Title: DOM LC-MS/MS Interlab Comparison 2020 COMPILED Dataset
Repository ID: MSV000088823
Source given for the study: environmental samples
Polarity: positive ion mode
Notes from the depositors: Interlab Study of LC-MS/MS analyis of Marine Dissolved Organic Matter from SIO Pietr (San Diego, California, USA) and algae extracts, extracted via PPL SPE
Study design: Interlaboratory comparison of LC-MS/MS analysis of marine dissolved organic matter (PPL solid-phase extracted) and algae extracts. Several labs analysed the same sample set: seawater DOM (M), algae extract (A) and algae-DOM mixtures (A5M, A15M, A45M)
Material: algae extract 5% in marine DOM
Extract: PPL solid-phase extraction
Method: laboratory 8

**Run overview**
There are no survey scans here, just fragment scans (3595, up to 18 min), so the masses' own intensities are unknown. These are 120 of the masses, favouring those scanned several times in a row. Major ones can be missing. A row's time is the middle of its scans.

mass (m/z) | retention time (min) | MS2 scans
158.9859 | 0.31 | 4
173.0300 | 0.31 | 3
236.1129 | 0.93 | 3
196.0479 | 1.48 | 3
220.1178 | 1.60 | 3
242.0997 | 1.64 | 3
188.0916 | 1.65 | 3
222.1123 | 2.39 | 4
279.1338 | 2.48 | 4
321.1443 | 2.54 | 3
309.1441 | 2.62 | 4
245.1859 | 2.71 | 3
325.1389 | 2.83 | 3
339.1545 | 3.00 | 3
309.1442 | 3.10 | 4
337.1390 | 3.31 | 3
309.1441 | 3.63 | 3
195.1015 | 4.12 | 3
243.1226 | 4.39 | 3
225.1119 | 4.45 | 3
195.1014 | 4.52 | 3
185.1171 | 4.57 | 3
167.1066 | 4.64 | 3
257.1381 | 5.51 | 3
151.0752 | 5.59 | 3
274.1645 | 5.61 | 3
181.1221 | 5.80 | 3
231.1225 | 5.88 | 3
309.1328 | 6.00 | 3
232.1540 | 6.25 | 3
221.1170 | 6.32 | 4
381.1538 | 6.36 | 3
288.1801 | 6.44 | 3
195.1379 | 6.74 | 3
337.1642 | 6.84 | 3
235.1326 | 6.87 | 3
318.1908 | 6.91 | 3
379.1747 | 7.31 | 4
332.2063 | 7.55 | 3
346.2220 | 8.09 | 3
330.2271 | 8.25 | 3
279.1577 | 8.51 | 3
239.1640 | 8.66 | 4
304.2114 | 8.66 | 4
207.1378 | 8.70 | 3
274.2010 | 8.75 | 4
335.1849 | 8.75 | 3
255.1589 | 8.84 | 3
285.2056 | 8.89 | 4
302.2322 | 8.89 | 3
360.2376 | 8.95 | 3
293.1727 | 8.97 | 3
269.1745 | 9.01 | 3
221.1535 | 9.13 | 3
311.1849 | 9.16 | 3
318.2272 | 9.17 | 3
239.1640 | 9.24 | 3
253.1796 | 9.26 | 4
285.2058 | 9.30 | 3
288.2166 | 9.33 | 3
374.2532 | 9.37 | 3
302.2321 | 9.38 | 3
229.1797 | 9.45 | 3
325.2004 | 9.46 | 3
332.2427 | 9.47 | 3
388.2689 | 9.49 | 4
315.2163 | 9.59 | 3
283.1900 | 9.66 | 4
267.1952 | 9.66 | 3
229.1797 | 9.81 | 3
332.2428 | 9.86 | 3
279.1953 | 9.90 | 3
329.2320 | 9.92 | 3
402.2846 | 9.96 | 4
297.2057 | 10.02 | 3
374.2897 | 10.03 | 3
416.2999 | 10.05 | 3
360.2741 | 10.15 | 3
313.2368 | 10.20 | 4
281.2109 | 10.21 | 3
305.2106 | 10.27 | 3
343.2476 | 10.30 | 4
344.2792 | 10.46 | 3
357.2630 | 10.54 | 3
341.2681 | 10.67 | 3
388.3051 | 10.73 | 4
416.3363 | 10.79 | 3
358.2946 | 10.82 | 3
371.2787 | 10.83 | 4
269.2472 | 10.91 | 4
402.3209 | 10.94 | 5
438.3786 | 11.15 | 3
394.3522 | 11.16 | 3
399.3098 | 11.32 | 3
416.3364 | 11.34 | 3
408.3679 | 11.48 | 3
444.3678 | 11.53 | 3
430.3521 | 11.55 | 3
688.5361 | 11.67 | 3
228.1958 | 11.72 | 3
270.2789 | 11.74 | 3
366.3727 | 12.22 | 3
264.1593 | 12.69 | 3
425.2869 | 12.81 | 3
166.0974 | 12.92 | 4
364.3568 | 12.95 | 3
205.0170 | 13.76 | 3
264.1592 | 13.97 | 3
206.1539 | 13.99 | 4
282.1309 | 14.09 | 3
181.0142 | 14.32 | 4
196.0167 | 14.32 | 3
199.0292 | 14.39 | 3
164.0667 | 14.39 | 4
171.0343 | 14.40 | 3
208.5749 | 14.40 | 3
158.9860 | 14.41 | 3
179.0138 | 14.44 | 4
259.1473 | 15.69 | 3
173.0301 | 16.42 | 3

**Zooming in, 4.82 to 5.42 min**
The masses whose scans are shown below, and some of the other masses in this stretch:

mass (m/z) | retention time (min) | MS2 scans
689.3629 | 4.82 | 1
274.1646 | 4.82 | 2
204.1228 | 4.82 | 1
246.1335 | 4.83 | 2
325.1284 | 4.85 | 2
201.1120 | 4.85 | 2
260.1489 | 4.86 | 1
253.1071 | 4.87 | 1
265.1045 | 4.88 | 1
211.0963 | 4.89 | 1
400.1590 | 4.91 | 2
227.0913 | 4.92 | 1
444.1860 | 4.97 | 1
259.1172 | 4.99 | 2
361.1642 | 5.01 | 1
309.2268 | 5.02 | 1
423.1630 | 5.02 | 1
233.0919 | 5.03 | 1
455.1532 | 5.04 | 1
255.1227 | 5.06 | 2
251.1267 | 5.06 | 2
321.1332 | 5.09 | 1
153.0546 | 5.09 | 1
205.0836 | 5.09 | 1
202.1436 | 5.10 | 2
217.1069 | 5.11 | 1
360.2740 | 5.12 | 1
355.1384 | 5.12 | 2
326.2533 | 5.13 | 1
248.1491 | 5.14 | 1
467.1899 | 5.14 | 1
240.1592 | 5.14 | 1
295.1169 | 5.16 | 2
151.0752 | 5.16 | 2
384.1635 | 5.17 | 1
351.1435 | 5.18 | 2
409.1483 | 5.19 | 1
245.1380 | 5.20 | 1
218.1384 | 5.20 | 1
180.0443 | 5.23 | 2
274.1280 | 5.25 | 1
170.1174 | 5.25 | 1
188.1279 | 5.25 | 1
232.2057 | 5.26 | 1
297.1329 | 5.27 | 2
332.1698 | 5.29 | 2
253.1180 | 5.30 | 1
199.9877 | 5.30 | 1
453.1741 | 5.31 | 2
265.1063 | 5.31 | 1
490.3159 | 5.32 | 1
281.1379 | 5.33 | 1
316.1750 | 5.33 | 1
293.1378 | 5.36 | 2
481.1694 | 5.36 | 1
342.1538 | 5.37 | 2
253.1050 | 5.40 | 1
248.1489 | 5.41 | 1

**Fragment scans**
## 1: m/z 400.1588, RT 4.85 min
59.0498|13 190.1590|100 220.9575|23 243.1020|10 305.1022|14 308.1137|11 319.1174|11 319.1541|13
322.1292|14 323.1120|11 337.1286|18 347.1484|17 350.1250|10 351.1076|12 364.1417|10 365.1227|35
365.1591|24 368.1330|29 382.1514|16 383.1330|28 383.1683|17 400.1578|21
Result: Tentative composition C18H26NO9+. This scan alone may not settle the call. Estimated probability 0.79.
Assigned peaks:
  400.1578: C18H26NO9+ precursor
  382.1514: C18H24NO8+ loss of H2O
  365.1227: C18H21O8+ loss of H2O + NH3
  351.1076: C17H19O8+
  350.1250: C17H20NO7+
  337.1286: C17H21O7+ loss of CH5NO2
  322.1292: C16H20NO6+ loss of C2H6O3
  319.1174: C17H19O6+
  308.1137: C15H18NO6+ loss of C3H8O3
  305.1022: C16H17O6+
  243.1020: C15H15O3+
  190.1590: C13H20N+
  59.0498: C3H7O+

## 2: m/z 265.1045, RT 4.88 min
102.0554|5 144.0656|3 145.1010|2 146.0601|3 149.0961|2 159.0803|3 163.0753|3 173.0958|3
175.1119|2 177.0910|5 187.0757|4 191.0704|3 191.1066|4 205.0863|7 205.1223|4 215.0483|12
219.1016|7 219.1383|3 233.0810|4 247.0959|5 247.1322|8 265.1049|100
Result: Ion formula C12H18NaO5+; adduct and structure open. Another ion of the same compound would help confirm this.

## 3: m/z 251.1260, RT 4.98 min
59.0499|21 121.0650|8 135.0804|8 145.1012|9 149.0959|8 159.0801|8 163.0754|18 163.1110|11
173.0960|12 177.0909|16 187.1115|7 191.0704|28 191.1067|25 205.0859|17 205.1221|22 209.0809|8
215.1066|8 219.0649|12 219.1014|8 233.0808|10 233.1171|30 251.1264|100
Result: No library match. Formula: undetermined. Precursor loses H2O to 233.1171, CH4O to 219.1014, CH2O2 to 205.1221, C2H6O to 205.0859. Fragments with one fitting formula: 173.0960 C12H13O+, 149.0959 C10H13O+, 145.1012 C11H13+, 135.0804 C9H11O+.

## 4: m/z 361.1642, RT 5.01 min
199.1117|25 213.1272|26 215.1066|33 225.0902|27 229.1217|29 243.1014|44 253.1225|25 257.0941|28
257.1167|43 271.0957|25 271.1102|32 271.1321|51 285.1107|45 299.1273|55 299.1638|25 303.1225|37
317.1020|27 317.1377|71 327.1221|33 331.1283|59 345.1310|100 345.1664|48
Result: Ion formula C20H25O6+; adduct and structure open.

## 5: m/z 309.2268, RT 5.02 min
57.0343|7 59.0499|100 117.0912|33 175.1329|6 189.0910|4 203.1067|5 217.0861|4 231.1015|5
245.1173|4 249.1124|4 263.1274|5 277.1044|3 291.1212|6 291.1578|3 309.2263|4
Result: Likely formula C15H32O6 ([M+H]+, ion C15H33O6+). Estimated probability 0.93. Likely class: Organooxygen compounds. This scan alone may not settle the call.
Assigned peaks:
  309.2263: C15H33O6+ precursor
  175.1329: C9H19O3+ loss of C6H14O3
  117.0912: C6H13O2+ loss of C9H20O4
  59.0499: C3H7O+
  57.0343: C3H5O+

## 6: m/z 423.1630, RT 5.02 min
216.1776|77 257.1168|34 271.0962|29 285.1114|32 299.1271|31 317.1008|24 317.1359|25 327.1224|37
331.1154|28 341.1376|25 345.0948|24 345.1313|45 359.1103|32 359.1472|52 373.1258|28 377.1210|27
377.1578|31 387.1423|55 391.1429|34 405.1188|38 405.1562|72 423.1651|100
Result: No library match. Formula: undetermined. Precursor loses 2 H2O to 387.1423, CH2O2 to 377.1578, C2H6O to 377.1210, CH2O2 + H2O to 359.1472.

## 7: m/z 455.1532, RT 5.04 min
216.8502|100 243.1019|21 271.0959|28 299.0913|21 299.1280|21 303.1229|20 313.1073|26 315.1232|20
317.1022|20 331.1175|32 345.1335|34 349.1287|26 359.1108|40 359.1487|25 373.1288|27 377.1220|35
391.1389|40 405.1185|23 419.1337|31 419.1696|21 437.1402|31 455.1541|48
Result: Likely formula C21H26O11 ([M+H]+, ion C21H27O11+). Estimated probability 0.82.
Assigned peaks:
  455.1541: C21H27O11+ precursor
  419.1337: C21H23O9+ loss of 2 H2O
  405.1185: C20H21O9+
  391.1389: C20H23O8+ loss of CH2O2 + H2O
  373.1288: C20H21O7+
  359.1487: C20H23O6+ loss of CH4O5
  349.1287: C18H21O7+ loss of C3H6O4
  345.1335: C19H21O6+ loss of C2H6O5
  331.1175: C18H19O6+ loss of C3H8O5
  317.1022: C17H17O6+ loss of C4H10O5
  315.1232: C18H19O5+ loss of C3H8O6
  313.1073: C18H17O5+
  303.1229: C17H19O5+ loss of C4H8O6
  299.1280: C18H19O4+ loss of C3H8O7
  243.1019: C15H15O3+

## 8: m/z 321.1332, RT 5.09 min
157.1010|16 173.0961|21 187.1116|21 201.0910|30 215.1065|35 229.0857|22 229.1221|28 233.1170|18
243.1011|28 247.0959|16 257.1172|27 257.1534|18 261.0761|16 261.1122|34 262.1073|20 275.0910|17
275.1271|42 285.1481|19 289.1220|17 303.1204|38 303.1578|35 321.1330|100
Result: Ion formula C17H21O6+; adduct and structure open. Another ion of the same compound would help confirm this. Estimated probability 0.97.
Assigned peaks:
  321.1330: C17H21O6+ precursor
  275.0910: C15H15O5+ loss of C2H6O
  261.1122: C15H17O4+ loss of C2H4O2
  261.0761: C14H13O5+ loss of C3H8O
  257.1172: C16H17O3+ loss of CH2O2 + H2O
  243.1011: C15H15O3+ loss of C2H6O3
  233.1170: C14H17O3+ loss of C3H4O3
  229.1221: C15H17O2+ loss of C2H4O4
  229.0857: C14H13O3+ loss of C3H8O3
  215.1065: C14H15O2+ loss of C3H6O4
  201.0910: C13H13O2+ loss of C4H8O4
  187.1116: C13H15O+ loss of C4H6O5
  173.0961: C12H13O+ loss of C5H8O5
  157.1010: C12H13+ loss of C5H8O6

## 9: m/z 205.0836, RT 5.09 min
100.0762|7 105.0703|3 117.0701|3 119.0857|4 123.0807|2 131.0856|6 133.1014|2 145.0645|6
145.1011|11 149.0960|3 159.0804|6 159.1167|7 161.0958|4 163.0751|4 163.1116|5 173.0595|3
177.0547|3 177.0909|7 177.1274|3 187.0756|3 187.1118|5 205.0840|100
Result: Tentative composition C10H14NaO3+.

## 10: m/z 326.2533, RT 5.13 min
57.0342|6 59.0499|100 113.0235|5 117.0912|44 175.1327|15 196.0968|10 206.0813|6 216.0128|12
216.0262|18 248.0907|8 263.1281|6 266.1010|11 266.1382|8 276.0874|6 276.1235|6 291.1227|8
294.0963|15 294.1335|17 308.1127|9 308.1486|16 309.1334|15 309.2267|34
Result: Likely PPG (5), CC(O)COC(C)COC(C)COC(C)COC(C)CO or a close isomer (C15H32O6, [M+NH4]+). Estimated probability 0.81.
Assigned peaks:
  309.2267: C15H33O6+ loss of NH3
  175.1327: C9H19O3+
  117.0912: C6H13O2+
  113.0235: C5H5O3+
  59.0499: C3H7O+
  57.0342: C3H5O+
Candidates for C15H32O6 [M+NH4]+, with the chance of each:
  PPG (5), CC(O)COC(C)COC(C)COC(C)COC(C)CO, p=0.39
  OCCCOCCCOCCCOCCCOCCCO, p=0.07
  CC(O)COC(C)COCC(C)OCC(C)OCC(C)O, p=0.05
  CC(O)COCC(C)OC(C)COCC(C)OC(C)CO, p=0.04
  something else, p=0.45

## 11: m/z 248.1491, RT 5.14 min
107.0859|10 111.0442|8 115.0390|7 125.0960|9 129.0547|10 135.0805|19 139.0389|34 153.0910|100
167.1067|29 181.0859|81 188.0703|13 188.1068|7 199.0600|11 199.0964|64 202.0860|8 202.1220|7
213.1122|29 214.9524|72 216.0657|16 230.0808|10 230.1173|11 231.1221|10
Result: Tentative composition C11H22NO5+. Another ion of the same compound would help confirm this. Estimated probability 0.89.
Assigned peaks:
  213.1122: C11H17O4+ loss of H2O + NH3
  199.0964: C10H15O4+
  181.0859: C10H13O3+
  167.1067: C10H15O2+
  153.0910: C9H13O2+
  135.0805: C9H11O+
  129.0547: C6H9O3+ loss of C5H13NO2
  125.0960: C8H13O+ loss of C3H9NO4
  115.0390: C5H7O3+ loss of C6H15NO2
  111.0442: C6H7O2+
  107.0859: C8H11+

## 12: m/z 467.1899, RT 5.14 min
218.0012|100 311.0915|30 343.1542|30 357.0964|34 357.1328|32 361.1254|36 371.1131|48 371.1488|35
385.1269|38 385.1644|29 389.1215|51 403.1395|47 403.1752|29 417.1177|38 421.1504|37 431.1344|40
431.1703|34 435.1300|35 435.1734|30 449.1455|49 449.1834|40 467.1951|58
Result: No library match. Formula: undetermined. Precursor loses 2 H2O to 431.1703, C2H6O to 421.1504, CH2O2 + H2O to 403.1752.

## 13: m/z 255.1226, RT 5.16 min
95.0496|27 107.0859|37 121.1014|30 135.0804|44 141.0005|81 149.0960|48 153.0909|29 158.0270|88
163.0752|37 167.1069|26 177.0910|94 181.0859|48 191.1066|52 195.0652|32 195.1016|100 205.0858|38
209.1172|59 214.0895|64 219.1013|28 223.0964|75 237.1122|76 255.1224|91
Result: Likely formula C13H18O5 ([M+H]+, ion C13H19O5+). Estimated probability 0.82.
Assigned peaks:
  255.1224: C13H19O5+ precursor
  237.1122: C13H17O4+ loss of H2O
  223.0964: C12H15O4+ loss of CH4O
  219.1013: C13H15O3+ loss of 2 H2O
  209.1172: C12H17O3+ loss of CH2O2
  205.0858: C12H13O3+
  195.1016: C11H15O3+ loss of C2H4O2
  195.0652: C10H11O4+ loss of C3H8O
  191.1066: C12H15O2+ loss of CH2O2 + H2O
  181.0859: C10H13O3+ loss of C3H6O2
  177.0910: C11H13O2+ loss of C2H6O3
  167.1069: C10H15O2+ loss of C3H4O3
  163.0752: C10H11O2+ loss of C3H8O3
  153.0909: C9H13O2+ loss of C4H6O3
  149.0960: C10H13O+ loss of C3H6O4
  135.0804: C9H11O+ loss of C4H8O4
  121.1014: C9H13+ loss of C4H6O5
  107.0859: C8H11+ loss of C5H8O5
  95.0496: C6H7O+ loss of C7H12O4

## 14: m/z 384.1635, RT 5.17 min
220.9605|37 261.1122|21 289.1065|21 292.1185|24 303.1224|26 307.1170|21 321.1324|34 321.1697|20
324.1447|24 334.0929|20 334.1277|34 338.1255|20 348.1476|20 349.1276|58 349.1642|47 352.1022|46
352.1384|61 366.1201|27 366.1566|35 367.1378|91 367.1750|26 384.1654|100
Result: Ion formula C18H26NO8+; adduct and structure open.

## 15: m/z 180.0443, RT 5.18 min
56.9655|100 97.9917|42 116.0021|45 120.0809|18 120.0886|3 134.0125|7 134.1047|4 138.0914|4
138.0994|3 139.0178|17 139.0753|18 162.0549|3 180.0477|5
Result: Reads as calcium adduct ion (CaC6H10N3O+). Estimated probability 0.77.

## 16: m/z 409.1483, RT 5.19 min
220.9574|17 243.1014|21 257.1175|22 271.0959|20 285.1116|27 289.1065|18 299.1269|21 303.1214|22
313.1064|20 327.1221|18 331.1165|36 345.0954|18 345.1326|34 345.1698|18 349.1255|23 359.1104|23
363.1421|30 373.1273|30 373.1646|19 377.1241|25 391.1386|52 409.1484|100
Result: Likely formula C20H24O9 ([M+H]+, ion C20H25O9+).

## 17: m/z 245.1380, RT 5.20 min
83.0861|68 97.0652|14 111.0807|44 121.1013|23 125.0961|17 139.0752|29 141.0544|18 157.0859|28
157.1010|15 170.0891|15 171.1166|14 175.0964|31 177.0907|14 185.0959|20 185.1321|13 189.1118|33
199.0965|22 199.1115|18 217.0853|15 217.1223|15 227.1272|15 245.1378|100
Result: Likely formula C12H20O5 ([M+H]+, ion C12H21O5+). Estimated probability 0.78.
Assigned peaks:
  245.1378: C12H21O5+ precursor
  227.1272: C12H19O4+ loss of H2O
  199.0965: C10H15O4+ loss of C2H6O
  189.1118: C9H17O4+ loss of C3H4O
  177.0907: C11H13O2+
  175.0964: C8H15O4+ loss of C4H6O
  157.0859: C8H13O3+ loss of C4H8O2
  141.0544: C7H9O3+ loss of C5H12O2
  139.0752: C8H11O2+ loss of C4H10O3
  125.0961: C8H13O+ loss of C4H8O4
  121.1013: C9H13+ loss of C3H8O5
  111.0807: C7H11O+ loss of C5H10O4
  97.0652: C6H9O+ loss of C6H12O4
  83.0861: C6H11+ loss of C6H10O5

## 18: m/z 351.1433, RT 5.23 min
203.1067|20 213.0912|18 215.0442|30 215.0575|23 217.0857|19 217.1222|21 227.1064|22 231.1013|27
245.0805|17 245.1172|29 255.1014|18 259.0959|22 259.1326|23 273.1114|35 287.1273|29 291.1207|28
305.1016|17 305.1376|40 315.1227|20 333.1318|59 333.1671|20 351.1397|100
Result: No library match. Formula: undetermined. Precursor loses 2 H2O to 315.1227, CH2O2 to 305.1376, C2H6O to 305.1016, CH2O2 + H2O to 287.1273.

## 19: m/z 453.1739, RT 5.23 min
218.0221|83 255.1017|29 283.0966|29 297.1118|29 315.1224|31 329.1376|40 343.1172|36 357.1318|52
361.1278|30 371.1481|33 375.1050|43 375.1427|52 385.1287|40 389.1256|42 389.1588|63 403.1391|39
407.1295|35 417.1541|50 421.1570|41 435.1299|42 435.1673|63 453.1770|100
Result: Likely formula C22H28O10 ([M+H]+, ion C22H29O10+). Estimated probability 0.87.
Assigned peaks:
  453.1770: C22H29O10+ precursor
  417.1541: C22H25O8+ loss of 2 H2O
  403.1391: C21H23O8+
  385.1287: C21H21O7+
  361.1278: C19H21O7+ loss of C3H8O3
  343.1172: C19H19O6+
  315.1224: C18H19O5+ loss of C4H10O5
  255.1017: C16H15O3+ loss of C6H14O7
  218.0221: C11H6O5+•

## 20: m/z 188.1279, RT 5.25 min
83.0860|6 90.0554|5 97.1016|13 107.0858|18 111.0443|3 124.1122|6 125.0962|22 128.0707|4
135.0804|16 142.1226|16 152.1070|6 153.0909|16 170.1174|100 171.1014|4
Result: Tentatively 9-amino-9-oxononanoic acid, NC(=O)CCCCCCCC(=O)O (C9H17NO3, [M+H]+). Estimated probability 0.52. Likely class: Fatty Acyls.
Assigned peaks:
  170.1174: C9H16NO2+ loss of H2O
  153.0909: C9H13O2+ loss of H2O + NH3
  152.1070: C9H14NO+ loss of 2 H2O
  142.1226: C8H16NO+ loss of CH2O2
  135.0804: C9H11O+ loss of 2 H2O + NH3
  128.0707: C6H10NO2+ loss of C3H8O
  125.0962: C8H13O+ loss of CH5NO2
  124.1122: C8H14N+ loss of CH2O2 + H2O
  107.0858: C8H11+
  97.1016: C7H13+ loss of C2H5NO3
  90.0554: C3H8NO2+ loss of C6H10O
  83.0860: C6H11+ loss of C3H7NO3
Candidates for C9H17NO3 [M+H]+, with the chance of each:
  9-amino-9-oxononanoic acid, NC(=O)CCCCCCCC(=O)O, p=0.52
  8-amino-7-oxononanoic acid, CC(N)C(=O)CCCCCC(=O)O, p=0.07
  8-amino-2-methyl-8-oxooctanoic acid, CC(CCCCCC(N)=O)C(=O)O, p=0.05
  something else, p=0.36

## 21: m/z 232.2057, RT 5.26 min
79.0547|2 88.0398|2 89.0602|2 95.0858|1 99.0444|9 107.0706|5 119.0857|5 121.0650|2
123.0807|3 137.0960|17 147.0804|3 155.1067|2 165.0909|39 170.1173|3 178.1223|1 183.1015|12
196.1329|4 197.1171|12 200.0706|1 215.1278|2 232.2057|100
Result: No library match. Formula: undetermined. Fragments with one fitting formula: 119.0857 C9H11+.

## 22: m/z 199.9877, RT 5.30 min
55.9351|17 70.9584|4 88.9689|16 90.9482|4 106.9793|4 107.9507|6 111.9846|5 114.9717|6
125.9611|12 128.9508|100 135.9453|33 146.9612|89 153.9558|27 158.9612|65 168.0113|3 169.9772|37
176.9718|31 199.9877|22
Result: Reads as inorganic or metal-containing ion. Estimated probability 0.80.

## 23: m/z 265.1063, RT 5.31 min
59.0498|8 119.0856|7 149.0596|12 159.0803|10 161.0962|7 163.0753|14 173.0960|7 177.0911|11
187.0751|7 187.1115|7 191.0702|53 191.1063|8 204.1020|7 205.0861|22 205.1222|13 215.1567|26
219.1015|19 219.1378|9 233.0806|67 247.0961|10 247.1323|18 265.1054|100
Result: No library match. Formula: undetermined. Precursor loses H2O to 247.0961, CH4O to 233.0806, CH2O2 to 219.1015, C2H4O2 to 205.0861. Fragments with one fitting formula: 173.0960 C12H13O+, 159.0803 C11H11O+, 119.0856 C9H11+.

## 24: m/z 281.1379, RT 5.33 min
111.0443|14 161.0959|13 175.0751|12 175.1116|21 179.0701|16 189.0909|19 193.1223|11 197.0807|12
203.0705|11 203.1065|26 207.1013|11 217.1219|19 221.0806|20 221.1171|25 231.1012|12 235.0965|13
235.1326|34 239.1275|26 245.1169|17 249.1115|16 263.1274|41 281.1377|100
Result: Likely formula C15H20O5 ([M+H]+, ion C15H21O5+). Estimated probability 0.84.
Assigned peaks:
  281.1377: C15H21O5+ precursor
  263.1274: C15H19O4+ loss of H2O
  245.1169: C15H17O3+ loss of 2 H2O
  239.1275: C13H19O4+ loss of C2H2O
  235.1326: C14H19O3+ loss of CH2O2
  235.0965: C13H15O4+ loss of C2H6O
  231.1012: C14H15O3+
  221.1171: C13H17O3+ loss of C2H4O2
  221.0806: C12H13O4+ loss of C3H8O
  217.1219: C14H17O2+ loss of CH2O2 + H2O
  207.1013: C12H15O3+ loss of C3H6O2
  203.1065: C13H15O2+ loss of C2H6O3
  203.0705: C12H11O3+
  197.0807: C10H13O4+ loss of C5H8O
  193.1223: C12H17O2+ loss of C3H4O3
  189.0909: C12H13O2+ loss of C3H8O3
  179.0701: C10H11O3+ loss of C5H10O2
  175.1116: C12H15O+ loss of C3H6O4
  175.0751: C11H11O2+ loss of C4H10O3
  161.0959: C11H13O+ loss of C4H8O4
  111.0443: C6H7O2+ loss of C9H14O3

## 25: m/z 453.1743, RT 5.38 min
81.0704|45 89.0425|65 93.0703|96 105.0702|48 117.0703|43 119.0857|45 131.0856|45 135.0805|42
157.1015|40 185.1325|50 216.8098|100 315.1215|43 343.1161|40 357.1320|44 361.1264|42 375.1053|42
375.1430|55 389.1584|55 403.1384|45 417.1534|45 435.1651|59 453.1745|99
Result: Likely formula C22H28O10 ([M+H]+, ion C22H29O10+). This scan alone may not settle the call. Estimated probability 0.79.
Assigned peaks:
  453.1745: C22H29O10+ precursor
  435.1651: C22H27O9+ loss of H2O
  403.1384: C21H23O8+
  185.1325: C14H17+
  157.1015: C12H13+
  135.0805: C9H11O+
  131.0856: C10H11+
  119.0857: C9H11+
  117.0703: C9H9+
  105.0702: C8H9+
  93.0703: C7H9+
  81.0704: C6H9+

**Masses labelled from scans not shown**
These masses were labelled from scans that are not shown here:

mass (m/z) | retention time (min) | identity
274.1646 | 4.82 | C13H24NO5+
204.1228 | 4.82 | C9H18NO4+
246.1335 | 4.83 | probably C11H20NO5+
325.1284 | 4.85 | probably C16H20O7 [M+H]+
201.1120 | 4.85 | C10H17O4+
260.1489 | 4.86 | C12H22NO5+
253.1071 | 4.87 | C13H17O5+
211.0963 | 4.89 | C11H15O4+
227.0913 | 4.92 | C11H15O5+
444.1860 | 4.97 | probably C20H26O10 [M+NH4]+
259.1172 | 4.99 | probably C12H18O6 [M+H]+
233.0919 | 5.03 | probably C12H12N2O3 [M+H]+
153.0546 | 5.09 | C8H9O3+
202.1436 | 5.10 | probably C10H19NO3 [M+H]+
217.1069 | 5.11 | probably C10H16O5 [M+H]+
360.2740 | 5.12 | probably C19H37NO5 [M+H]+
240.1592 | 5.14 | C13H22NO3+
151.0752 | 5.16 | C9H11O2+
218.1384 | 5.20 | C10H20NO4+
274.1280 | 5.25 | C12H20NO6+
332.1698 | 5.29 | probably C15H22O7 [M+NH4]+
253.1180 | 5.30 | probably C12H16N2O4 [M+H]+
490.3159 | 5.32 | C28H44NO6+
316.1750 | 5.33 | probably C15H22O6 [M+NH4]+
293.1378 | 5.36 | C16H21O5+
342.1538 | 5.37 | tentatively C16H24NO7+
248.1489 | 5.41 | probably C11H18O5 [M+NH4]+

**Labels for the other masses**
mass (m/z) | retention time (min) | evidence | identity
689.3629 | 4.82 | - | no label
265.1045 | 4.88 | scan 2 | probably C12H18NaO5+
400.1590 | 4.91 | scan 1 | tentatively C18H26NO9+
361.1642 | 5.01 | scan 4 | probably C20H25O6+
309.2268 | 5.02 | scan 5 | probably C15H32O6 [M+H]+
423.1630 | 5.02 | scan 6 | no label
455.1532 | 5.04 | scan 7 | probably C21H26O11 [M+H]+
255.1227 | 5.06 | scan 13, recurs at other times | probably C13H18O5 [M+H]+ (perhaps background, or a peak's tail)
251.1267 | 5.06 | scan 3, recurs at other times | no label (perhaps background, or a peak's tail)
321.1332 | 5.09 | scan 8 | probably C17H21O6+
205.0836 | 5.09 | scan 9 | tentatively C10H14NaO3+
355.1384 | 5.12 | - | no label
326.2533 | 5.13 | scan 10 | likely PPG (5) or an isomer, C15H32O6 [M+NH4]+, usually a lab contaminant
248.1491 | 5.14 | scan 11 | tentatively C11H22NO5+
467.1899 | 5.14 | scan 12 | no label
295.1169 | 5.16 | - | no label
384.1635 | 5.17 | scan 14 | probably C18H26NO8+
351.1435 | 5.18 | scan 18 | no label
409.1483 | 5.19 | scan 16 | probably C20H24O9 [M+H]+
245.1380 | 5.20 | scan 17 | probably C12H20O5 [M+H]+
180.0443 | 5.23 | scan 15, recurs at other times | probably a calcium adduct ion (perhaps background, or a peak's tail)
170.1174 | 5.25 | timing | probably [M+H-H2O]+ of the molecule that gives 188.1279 (tentatively 9-amino-9-oxononanoic acid)
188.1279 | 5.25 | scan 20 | tentatively 9-amino-9-oxononanoic acid, C9H17NO3 [M+H]+
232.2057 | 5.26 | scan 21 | no label
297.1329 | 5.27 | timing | probably [M+H-H2O]+ of the molecule that gives 332.1698 (C15H22O7)
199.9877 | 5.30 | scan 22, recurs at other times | probably an inorganic or metal-containing ion (perhaps background, or a peak's tail)
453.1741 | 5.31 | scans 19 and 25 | probably C22H28O10 [M+H]+
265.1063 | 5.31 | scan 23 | no label
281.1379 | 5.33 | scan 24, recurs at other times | probably C15H20O5 [M+H]+ (perhaps background, or a peak's tail)
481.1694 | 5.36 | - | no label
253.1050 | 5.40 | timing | probably [M+Na]+ of the molecule that gives 248.1489 (C11H18O5)

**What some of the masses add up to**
- At 5.25 min, 2 masses probably come from one molecule, tentatively 9-amino-9-oxononanoic acid (C9H17NO3): 188.1279 [M+H]+ and 170.1174 [M+H-H2O]+.
- At 5.29 min, 2 masses probably come from one molecule, C15H22O7: 332.1698 [M+NH4]+ and 297.1329 [M+H-H2O]+.
- At 5.41 min, 2 masses probably come from one molecule, C11H18O5: 248.1489 [M+NH4]+ and 253.1050 [M+Na]+.